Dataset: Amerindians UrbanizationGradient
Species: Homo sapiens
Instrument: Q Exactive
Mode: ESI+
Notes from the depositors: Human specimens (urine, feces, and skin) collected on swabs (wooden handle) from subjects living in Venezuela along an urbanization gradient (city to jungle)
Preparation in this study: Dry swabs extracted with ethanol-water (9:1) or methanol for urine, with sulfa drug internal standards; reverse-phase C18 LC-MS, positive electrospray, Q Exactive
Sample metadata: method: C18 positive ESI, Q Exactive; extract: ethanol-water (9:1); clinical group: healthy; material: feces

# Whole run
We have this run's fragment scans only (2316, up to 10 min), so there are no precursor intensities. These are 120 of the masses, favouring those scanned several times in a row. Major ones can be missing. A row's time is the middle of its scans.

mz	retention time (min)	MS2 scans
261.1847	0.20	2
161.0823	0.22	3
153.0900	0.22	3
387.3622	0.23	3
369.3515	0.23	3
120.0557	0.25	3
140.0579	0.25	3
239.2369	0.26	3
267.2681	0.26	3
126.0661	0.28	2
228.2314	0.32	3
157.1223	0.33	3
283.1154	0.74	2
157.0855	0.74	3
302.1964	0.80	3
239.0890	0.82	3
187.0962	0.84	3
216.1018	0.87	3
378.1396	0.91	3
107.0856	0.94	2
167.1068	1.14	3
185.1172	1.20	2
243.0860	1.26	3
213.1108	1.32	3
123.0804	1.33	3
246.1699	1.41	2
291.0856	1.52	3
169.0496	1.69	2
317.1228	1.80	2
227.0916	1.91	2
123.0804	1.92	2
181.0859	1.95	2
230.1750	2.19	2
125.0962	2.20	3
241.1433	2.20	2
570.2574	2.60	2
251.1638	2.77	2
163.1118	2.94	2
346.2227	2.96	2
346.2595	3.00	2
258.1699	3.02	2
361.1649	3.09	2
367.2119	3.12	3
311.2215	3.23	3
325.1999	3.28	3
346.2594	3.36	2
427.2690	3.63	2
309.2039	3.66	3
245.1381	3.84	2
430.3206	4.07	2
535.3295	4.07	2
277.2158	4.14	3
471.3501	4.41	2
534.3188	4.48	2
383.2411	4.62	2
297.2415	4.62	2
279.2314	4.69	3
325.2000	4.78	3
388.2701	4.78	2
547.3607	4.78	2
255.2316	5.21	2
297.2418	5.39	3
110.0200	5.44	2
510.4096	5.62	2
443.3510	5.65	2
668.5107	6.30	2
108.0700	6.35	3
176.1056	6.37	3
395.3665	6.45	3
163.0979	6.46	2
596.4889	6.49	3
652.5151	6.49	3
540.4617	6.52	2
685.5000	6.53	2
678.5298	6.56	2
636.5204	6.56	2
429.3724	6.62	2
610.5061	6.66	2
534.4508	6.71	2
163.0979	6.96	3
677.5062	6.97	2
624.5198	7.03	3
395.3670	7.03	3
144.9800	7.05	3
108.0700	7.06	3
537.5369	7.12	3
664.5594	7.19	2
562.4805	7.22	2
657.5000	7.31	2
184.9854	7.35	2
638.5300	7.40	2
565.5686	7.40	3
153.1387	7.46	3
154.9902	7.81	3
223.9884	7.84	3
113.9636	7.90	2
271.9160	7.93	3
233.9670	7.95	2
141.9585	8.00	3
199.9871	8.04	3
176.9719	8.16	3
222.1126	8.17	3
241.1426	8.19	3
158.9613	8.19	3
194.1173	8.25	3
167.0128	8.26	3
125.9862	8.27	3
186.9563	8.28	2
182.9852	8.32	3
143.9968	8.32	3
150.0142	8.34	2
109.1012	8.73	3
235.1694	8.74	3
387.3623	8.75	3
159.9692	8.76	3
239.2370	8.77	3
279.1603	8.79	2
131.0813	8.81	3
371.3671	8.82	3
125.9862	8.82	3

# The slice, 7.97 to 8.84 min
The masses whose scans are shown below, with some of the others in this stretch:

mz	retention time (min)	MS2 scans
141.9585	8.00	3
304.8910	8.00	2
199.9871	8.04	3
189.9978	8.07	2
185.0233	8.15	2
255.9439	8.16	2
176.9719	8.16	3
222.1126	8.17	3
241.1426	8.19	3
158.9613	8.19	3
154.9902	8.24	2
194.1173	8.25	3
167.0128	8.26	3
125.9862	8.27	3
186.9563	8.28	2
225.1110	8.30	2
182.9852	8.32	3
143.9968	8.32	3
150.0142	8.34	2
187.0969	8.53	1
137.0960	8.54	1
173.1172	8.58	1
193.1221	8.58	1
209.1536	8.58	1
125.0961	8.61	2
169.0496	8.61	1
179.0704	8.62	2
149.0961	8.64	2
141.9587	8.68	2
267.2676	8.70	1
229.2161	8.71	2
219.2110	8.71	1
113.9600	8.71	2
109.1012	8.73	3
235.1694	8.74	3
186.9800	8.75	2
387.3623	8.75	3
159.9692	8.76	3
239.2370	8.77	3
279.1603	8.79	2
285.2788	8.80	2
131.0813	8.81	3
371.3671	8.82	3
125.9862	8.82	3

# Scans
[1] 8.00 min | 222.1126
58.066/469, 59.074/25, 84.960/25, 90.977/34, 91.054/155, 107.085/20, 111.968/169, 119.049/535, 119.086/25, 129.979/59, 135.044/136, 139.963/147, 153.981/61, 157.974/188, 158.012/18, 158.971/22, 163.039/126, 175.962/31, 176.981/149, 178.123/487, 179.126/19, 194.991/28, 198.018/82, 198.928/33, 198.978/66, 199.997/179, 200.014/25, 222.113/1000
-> Ion formula C12H16NO3+; adduct and structure open. Confidence 1.00.
Peak assignments: 58.066 C3H8N+ | 91.054 C7H7+ | 119.049 C8H7O+ | 119.086 C9H11+ | 135.044 C8H7O2+ (loss of C4H9NO) | 163.039 C9H7O3+ (loss of C3H9N) | 178.123 C11H16NO+ (loss of CO2) | 222.113 precursor
Ranked candidates for C12H16NO3 [M]+: C[N+](C)(C)CC(=O)c1ccc(C(=O)O)cc1 (in silico) 10% | C[N+](C)(C)C(C(=O)O)C(=O)c1ccccc1 (in silico) 10% | not listed 80%

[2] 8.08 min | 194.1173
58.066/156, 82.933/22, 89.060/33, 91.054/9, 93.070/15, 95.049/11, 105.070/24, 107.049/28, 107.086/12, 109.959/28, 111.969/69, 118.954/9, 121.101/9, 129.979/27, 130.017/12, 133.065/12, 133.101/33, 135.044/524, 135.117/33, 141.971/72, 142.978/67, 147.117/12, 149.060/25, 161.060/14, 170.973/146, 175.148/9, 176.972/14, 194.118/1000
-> Ion formula C11H16NO2+; adduct and structure open. Confidence 0.99.
Peak assignments: 58.066 C3H8N+ | 105.070 C8H9+ (loss of C3H7NO2) | 107.049 C7H7O+ (loss of C4H9NO) | 135.044 C8H7O2+ (loss of C3H9N) | 149.060 C9H9O2+ (loss of C2H7N) | 194.118 precursor
Ranked candidates: 4-[2-(methylamino)propyl]benzoic acid, CNC(C)Cc1ccc(C(=O)O)cc1 as [M+H]+ 6% | 3,4-Methylenedioxy-N-methylamphetamine (MDMA), CNC(C)Cc1ccc2c(c1)OCO2 as [M+H]+ 6% | (4-carboxyphenyl)methyl-trimethylazanium, C[N+](C)(C)Cc1ccc(C(=O)O)cc1 as [M]+ 5% | not listed 83%

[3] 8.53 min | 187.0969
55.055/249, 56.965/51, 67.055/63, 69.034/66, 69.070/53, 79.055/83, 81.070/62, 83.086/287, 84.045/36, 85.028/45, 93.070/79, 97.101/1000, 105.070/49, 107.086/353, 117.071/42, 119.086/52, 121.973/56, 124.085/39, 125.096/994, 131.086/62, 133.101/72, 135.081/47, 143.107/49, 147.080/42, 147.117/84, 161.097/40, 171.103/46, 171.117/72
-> Ion formula C9H15O4+; adduct and structure open. Confidence 0.99.
Peak assignments: 55.055 C4H7+ | 67.055 C5H7+ | 69.034 C4H5O+ | 69.070 C5H9+ | 79.055 C6H7+ | 81.070 C6H9+ | 83.086 C6H11+ | 85.028 C4H5O2+ | 93.070 C7H9+ (loss of C2H6O4) | 97.101 C7H13+ (loss of C2H2O4) | 105.070 C8H9+ | 107.086 C8H11+ (loss of CH4O4) | 143.107 C8H15O2+ (loss of CO2)

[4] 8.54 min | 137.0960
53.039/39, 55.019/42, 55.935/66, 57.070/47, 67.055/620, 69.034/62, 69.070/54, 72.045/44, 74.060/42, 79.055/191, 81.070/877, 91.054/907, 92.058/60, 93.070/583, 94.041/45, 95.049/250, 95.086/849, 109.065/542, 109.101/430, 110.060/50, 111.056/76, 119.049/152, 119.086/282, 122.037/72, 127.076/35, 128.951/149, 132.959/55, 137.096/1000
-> Ion formula C9H13O+; adduct and structure open. Confidence 1.00.
Peak assignments: 53.039 C4H5+ (loss of C5H8O) | 55.019 C3H3O+ (loss of C6H10) | 57.070 C4H9+ (loss of C5H4O) | 67.055 C5H7+ (loss of C4H6O) | 69.034 C4H5O+ (loss of C5H8) | 69.070 C5H9+ (loss of C4H4O) | 79.055 C6H7+ (loss of C3H6O) | 81.070 C6H9+ (loss of C3H4O) | 91.054 C7H7+ (loss of C2H6O) | 93.070 C7H9+ (loss of C2H4O) | 95.049 C6H7O+ (loss of C3H6) | 95.086 C7H11+ (loss of C2H2O) | 109.065 C7H9O+ (loss of C2H4) | 109.101 C8H13+ (loss of CO) | 119.086 C9H11+ (loss of H2O) | 137.096 precursor

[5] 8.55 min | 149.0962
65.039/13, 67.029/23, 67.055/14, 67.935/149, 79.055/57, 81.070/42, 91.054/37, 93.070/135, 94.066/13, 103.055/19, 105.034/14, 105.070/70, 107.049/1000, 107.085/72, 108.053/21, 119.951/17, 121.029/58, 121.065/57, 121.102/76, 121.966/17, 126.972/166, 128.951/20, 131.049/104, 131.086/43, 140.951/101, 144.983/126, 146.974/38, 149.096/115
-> Ion formula C10H13O+; adduct and structure open. Confidence 1.00.
Peak assignments: 79.055 C6H7+ (loss of C4H6O) | 81.070 C6H9+ (loss of C4H4O) | 93.070 C7H9+ (loss of C3H4O) | 105.070 C8H9+ (loss of C2H4O) | 107.049 C7H7O+ (loss of C3H6) | 107.085 C8H11+ (loss of C2H2O) | 121.065 C8H9O+ (loss of C2H4) | 131.086 C10H11+ (loss of H2O) | 149.096 precursor

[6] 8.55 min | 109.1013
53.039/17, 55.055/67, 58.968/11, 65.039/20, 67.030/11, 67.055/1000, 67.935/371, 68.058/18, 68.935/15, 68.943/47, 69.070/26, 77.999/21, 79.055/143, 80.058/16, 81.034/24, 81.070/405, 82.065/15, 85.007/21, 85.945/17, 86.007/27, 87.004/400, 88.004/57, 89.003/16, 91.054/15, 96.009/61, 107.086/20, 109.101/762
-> Ion formula C8H13+; adduct and structure open. Confidence 0.98.
Peak assignments: 55.055 C4H7+ (loss of C4H6) | 67.055 C5H7+ (loss of C3H6) | 79.055 C6H7+ (loss of C2H6) | 81.070 C6H9+ (loss of C2H4) | 109.101 precursor
Ranked candidates for C8H12 [M+H]+: 4-Vinylcyclohexene, C=CC1CC=CCC1 6% | 1,3-Octadiene, C1=CCCCCC=C1 4% | not listed 90%

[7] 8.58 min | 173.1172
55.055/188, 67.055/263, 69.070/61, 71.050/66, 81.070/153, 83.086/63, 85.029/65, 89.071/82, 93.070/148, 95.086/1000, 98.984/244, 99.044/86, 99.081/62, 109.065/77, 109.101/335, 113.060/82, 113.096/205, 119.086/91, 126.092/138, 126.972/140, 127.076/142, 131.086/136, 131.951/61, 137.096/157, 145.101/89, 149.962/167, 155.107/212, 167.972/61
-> Ion formula C9H17O3+; adduct and structure open. Confidence 0.99.
Peak assignments: 55.055 C4H7+ | 67.055 C5H7+ | 69.070 C5H9+ | 71.050 C4H7O+ | 81.070 C6H9+ (loss of C3H8O3) | 83.086 C6H11+ (loss of C3H6O3) | 85.029 C4H5O2+ (loss of C5H12O) | 93.070 C7H9+ | 95.086 C7H11+ (loss of C2H6O3) | 99.044 C5H7O2+ (loss of C4H10O) | 99.081 C6H11O+ (loss of C3H6O2) | 109.065 C7H9O+ | 109.101 C8H13+ (loss of CH2O2 + H2O) | 113.060 C6H9O2+ (loss of C3H8O) | 113.096 C7H13O+ (loss of C2H4O2) | 119.086 C9H11+ (loss of 3 H2O) | 127.076 C7H11O2+ (loss of C2H6O) | 137.096 C9H13O+ (loss of 2 H2O) | 155.107 C9H15O2+ (loss of H2O)

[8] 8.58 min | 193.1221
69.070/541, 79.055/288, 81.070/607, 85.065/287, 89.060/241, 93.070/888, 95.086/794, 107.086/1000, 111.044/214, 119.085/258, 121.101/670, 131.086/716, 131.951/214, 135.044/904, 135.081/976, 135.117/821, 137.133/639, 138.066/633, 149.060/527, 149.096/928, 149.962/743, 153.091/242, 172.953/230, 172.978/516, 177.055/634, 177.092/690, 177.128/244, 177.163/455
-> Ion formula C12H17O2+; adduct and structure open. Confidence 0.95.
Peak assignments: 69.070 C5H9+ | 79.055 C6H7+ | 81.070 C6H9+ | 85.065 C5H9O+ | 93.070 C7H9+ | 95.086 C7H11+ (loss of C5H6O2) | 107.086 C8H11+ (loss of C4H6O2) | 111.044 C6H7O2+ (loss of C6H10) | 119.085 C9H11+ (loss of C3H6O2) | 131.086 C10H11+ (loss of C2H6O2) | 135.044 C8H7O2+ (loss of C4H10) | 135.081 C9H11O+ (loss of C3H6O) | 137.133 C10H17+ (loss of C2O2) | 149.060 C9H9O2+ (loss of C3H8) | 149.096 C10H13O+ (loss of C2H4O) | 153.091 C9H13O2+ (loss of C3H4) | 177.092 C11H13O2+ (loss of CH4)

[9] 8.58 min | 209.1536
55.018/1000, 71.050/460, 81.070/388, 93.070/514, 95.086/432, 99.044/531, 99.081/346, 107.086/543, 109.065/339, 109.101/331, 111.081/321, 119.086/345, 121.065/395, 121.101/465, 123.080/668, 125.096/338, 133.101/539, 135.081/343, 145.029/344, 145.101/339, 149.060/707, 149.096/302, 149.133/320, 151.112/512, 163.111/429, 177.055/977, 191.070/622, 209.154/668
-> Ion formula C13H21O2+; adduct and structure open. Confidence 1.00.
Peak assignments: 55.018 C3H3O+ | 71.050 C4H7O+ | 81.070 C6H9+ | 93.070 C7H9+ | 95.086 C7H11+ | 99.044 C5H7O2+ | 99.081 C6H11O+ | 107.086 C8H11+ | 109.065 C7H9O+ | 109.101 C8H13+ | 111.081 C7H11O+ (loss of C6H10O) | 119.086 C9H11+ (loss of C4H10O2) | 121.065 C8H9O+ (loss of C5H12O) | 135.081 C9H11O+ (loss of C4H10O) | 145.101 C11H13+ | 149.096 C10H13O+ (loss of C3H8O) | 149.133 C11H17+ (loss of C2H4O2) | 151.112 C10H15O+ (loss of C3H6O) | 163.111 C11H15O+ (loss of C2H6O) | 209.154 precursor

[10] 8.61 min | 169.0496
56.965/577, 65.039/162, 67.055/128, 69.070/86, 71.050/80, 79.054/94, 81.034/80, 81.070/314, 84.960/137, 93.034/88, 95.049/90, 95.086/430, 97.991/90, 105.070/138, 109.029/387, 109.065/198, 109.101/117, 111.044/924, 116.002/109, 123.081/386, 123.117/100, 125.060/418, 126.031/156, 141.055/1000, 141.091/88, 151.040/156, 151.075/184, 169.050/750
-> Likely formula C8H8O4 ([M+H]+, ion C8H9O4+). Confidence 0.92.
Peak assignments: 65.039 C5H5+ | 67.055 C5H7+ | 69.070 C5H9+ (loss of C3O4) | 71.050 C4H7O+ (loss of C4H2O3) | 79.054 C6H7+ (loss of C2H2O4) | 81.034 C5H5O+ (loss of C3H4O3) | 81.070 C6H9+ (loss of C2O4) | 93.034 C6H5O+ (loss of C2H4O3) | 95.049 C6H7O+ (loss of C2H2O3) | 109.029 C6H5O2+ (loss of C2H4O2) | 111.044 C6H7O2+ (loss of C2H2O2) | 125.060 C7H9O2+ (loss of CO2) | 126.031 C6H6O3+• | 141.055 C7H9O3+ (loss of CO) | 151.040 C8H7O3+ (loss of H2O) | 169.050 precursor

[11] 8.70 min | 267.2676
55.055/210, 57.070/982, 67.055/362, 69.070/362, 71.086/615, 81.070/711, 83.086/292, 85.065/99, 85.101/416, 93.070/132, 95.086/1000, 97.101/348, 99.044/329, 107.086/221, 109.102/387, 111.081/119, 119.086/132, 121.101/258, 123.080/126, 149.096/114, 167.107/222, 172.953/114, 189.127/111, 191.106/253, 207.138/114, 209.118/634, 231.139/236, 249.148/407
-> Ion formula C18H35O+; adduct and structure open. Confidence 1.00.
Peak assignments: 55.055 C4H7+ | 57.070 C4H9+ | 67.055 C5H7+ | 69.070 C5H9+ | 71.086 C5H11+ | 81.070 C6H9+ | 83.086 C6H11+ | 85.065 C5H9O+ | 85.101 C6H13+ | 93.070 C7H9+ | 95.086 C7H11+ | 97.101 C7H13+ | 107.086 C8H11+ | 109.102 C8H13+ | 111.081 C7H11O+

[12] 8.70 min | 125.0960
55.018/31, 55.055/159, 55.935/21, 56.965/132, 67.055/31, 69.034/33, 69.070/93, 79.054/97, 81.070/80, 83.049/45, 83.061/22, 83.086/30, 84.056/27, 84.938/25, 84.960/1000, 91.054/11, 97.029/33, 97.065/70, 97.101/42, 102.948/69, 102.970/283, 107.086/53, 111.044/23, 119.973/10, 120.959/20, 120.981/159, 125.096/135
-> Ion formula probably C8H13O+. Possibly formed in the source. Some main peaks are unassigned, so the spectrum may be mixed.

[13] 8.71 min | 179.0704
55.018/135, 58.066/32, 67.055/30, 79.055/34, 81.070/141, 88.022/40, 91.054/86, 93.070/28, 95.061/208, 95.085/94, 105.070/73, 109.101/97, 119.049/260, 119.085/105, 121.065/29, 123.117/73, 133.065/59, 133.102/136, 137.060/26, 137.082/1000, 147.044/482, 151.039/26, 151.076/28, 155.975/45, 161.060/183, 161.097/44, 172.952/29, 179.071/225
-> Ion formula C10H11O3+; adduct and structure open.

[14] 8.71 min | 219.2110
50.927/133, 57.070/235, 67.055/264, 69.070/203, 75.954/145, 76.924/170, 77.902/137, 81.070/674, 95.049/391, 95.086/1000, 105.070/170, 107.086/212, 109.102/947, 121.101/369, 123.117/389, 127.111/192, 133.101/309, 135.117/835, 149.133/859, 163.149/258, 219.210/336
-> Ion formula C16H27+; adduct and structure open. Confidence 0.99.
Peak assignments: 57.070 C4H9+ | 67.055 C5H7+ | 69.070 C5H9+ | 81.070 C6H9+ | 95.086 C7H11+ | 105.070 C8H9+ | 107.086 C8H11+ | 109.102 C8H13+ | 123.117 C9H15+ (loss of C7H12) | 149.133 C11H17+ (loss of C5H10) | 163.149 C12H19+ (loss of C4H8) | 219.210 precursor

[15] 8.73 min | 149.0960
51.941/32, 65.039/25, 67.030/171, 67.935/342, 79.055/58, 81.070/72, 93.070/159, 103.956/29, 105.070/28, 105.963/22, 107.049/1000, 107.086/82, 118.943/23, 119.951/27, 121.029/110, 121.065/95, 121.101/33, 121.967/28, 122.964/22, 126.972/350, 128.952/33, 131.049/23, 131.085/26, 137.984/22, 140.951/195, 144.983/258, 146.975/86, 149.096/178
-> Ion formula C10H13O+; adduct and structure open.

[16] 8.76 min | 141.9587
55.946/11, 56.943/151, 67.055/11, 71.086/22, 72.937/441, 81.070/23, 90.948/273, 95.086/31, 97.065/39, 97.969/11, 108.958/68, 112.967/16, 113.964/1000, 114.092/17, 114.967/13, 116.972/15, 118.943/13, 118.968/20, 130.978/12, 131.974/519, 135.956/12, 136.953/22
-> Likely inorganic or metal-containing ion. Confidence 0.80.

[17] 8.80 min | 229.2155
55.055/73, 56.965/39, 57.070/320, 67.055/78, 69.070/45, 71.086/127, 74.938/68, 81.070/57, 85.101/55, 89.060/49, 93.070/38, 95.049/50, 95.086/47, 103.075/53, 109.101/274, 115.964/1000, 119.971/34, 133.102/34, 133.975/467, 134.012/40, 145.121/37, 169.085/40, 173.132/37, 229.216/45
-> Ion formula C14H29O2+; adduct and structure open. Some main peaks are unassigned, so the spectrum may be mixed.

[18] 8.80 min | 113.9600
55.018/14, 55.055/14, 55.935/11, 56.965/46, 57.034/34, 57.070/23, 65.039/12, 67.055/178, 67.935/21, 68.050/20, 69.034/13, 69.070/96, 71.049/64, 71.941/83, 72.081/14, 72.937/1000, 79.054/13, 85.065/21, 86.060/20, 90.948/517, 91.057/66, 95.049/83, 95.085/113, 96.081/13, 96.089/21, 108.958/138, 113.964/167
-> Likely inorganic or metal-containing ion. This scan alone may not settle the call. Confidence 0.77.

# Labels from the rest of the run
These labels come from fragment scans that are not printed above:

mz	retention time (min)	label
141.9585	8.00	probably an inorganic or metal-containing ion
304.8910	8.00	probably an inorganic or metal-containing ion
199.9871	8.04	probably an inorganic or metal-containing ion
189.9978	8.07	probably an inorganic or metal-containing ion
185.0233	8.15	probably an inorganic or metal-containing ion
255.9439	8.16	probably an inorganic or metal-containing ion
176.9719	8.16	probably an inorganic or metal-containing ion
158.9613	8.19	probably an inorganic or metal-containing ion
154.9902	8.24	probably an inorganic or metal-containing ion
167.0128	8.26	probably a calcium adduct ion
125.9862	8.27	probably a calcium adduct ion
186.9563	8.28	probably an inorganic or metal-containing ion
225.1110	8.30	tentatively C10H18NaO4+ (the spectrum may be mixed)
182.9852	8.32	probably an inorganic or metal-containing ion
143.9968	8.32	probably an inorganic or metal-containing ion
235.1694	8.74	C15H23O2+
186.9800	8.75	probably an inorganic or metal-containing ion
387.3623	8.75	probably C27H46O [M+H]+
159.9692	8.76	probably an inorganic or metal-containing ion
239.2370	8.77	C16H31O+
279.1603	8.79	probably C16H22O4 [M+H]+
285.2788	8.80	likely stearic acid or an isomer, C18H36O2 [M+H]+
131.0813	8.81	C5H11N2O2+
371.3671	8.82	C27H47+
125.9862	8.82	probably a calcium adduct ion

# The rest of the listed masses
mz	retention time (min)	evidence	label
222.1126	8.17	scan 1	C12H16NO3+
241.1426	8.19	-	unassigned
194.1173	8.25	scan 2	C11H16NO2+
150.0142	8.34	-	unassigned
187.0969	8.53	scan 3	C9H15O4+
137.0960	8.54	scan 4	C9H13O+
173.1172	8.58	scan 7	C9H17O3+
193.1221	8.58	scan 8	C12H17O2+
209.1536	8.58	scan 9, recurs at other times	C13H21O2+ (perhaps background, or a peak's tail)
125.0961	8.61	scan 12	tentatively C8H13O+ (the spectrum may be mixed)
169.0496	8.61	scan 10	probably C8H8O4 [M+H]+
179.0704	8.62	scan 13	probably C10H11O3+
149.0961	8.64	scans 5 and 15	C10H13O+
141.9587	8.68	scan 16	probably an inorganic or metal-containing ion
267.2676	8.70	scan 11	C18H35O+
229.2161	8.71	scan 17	probably C14H29O2+ (the spectrum may be mixed)
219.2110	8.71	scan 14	C16H27+
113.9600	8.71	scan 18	probably an inorganic or metal-containing ion
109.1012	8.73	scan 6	C8H13+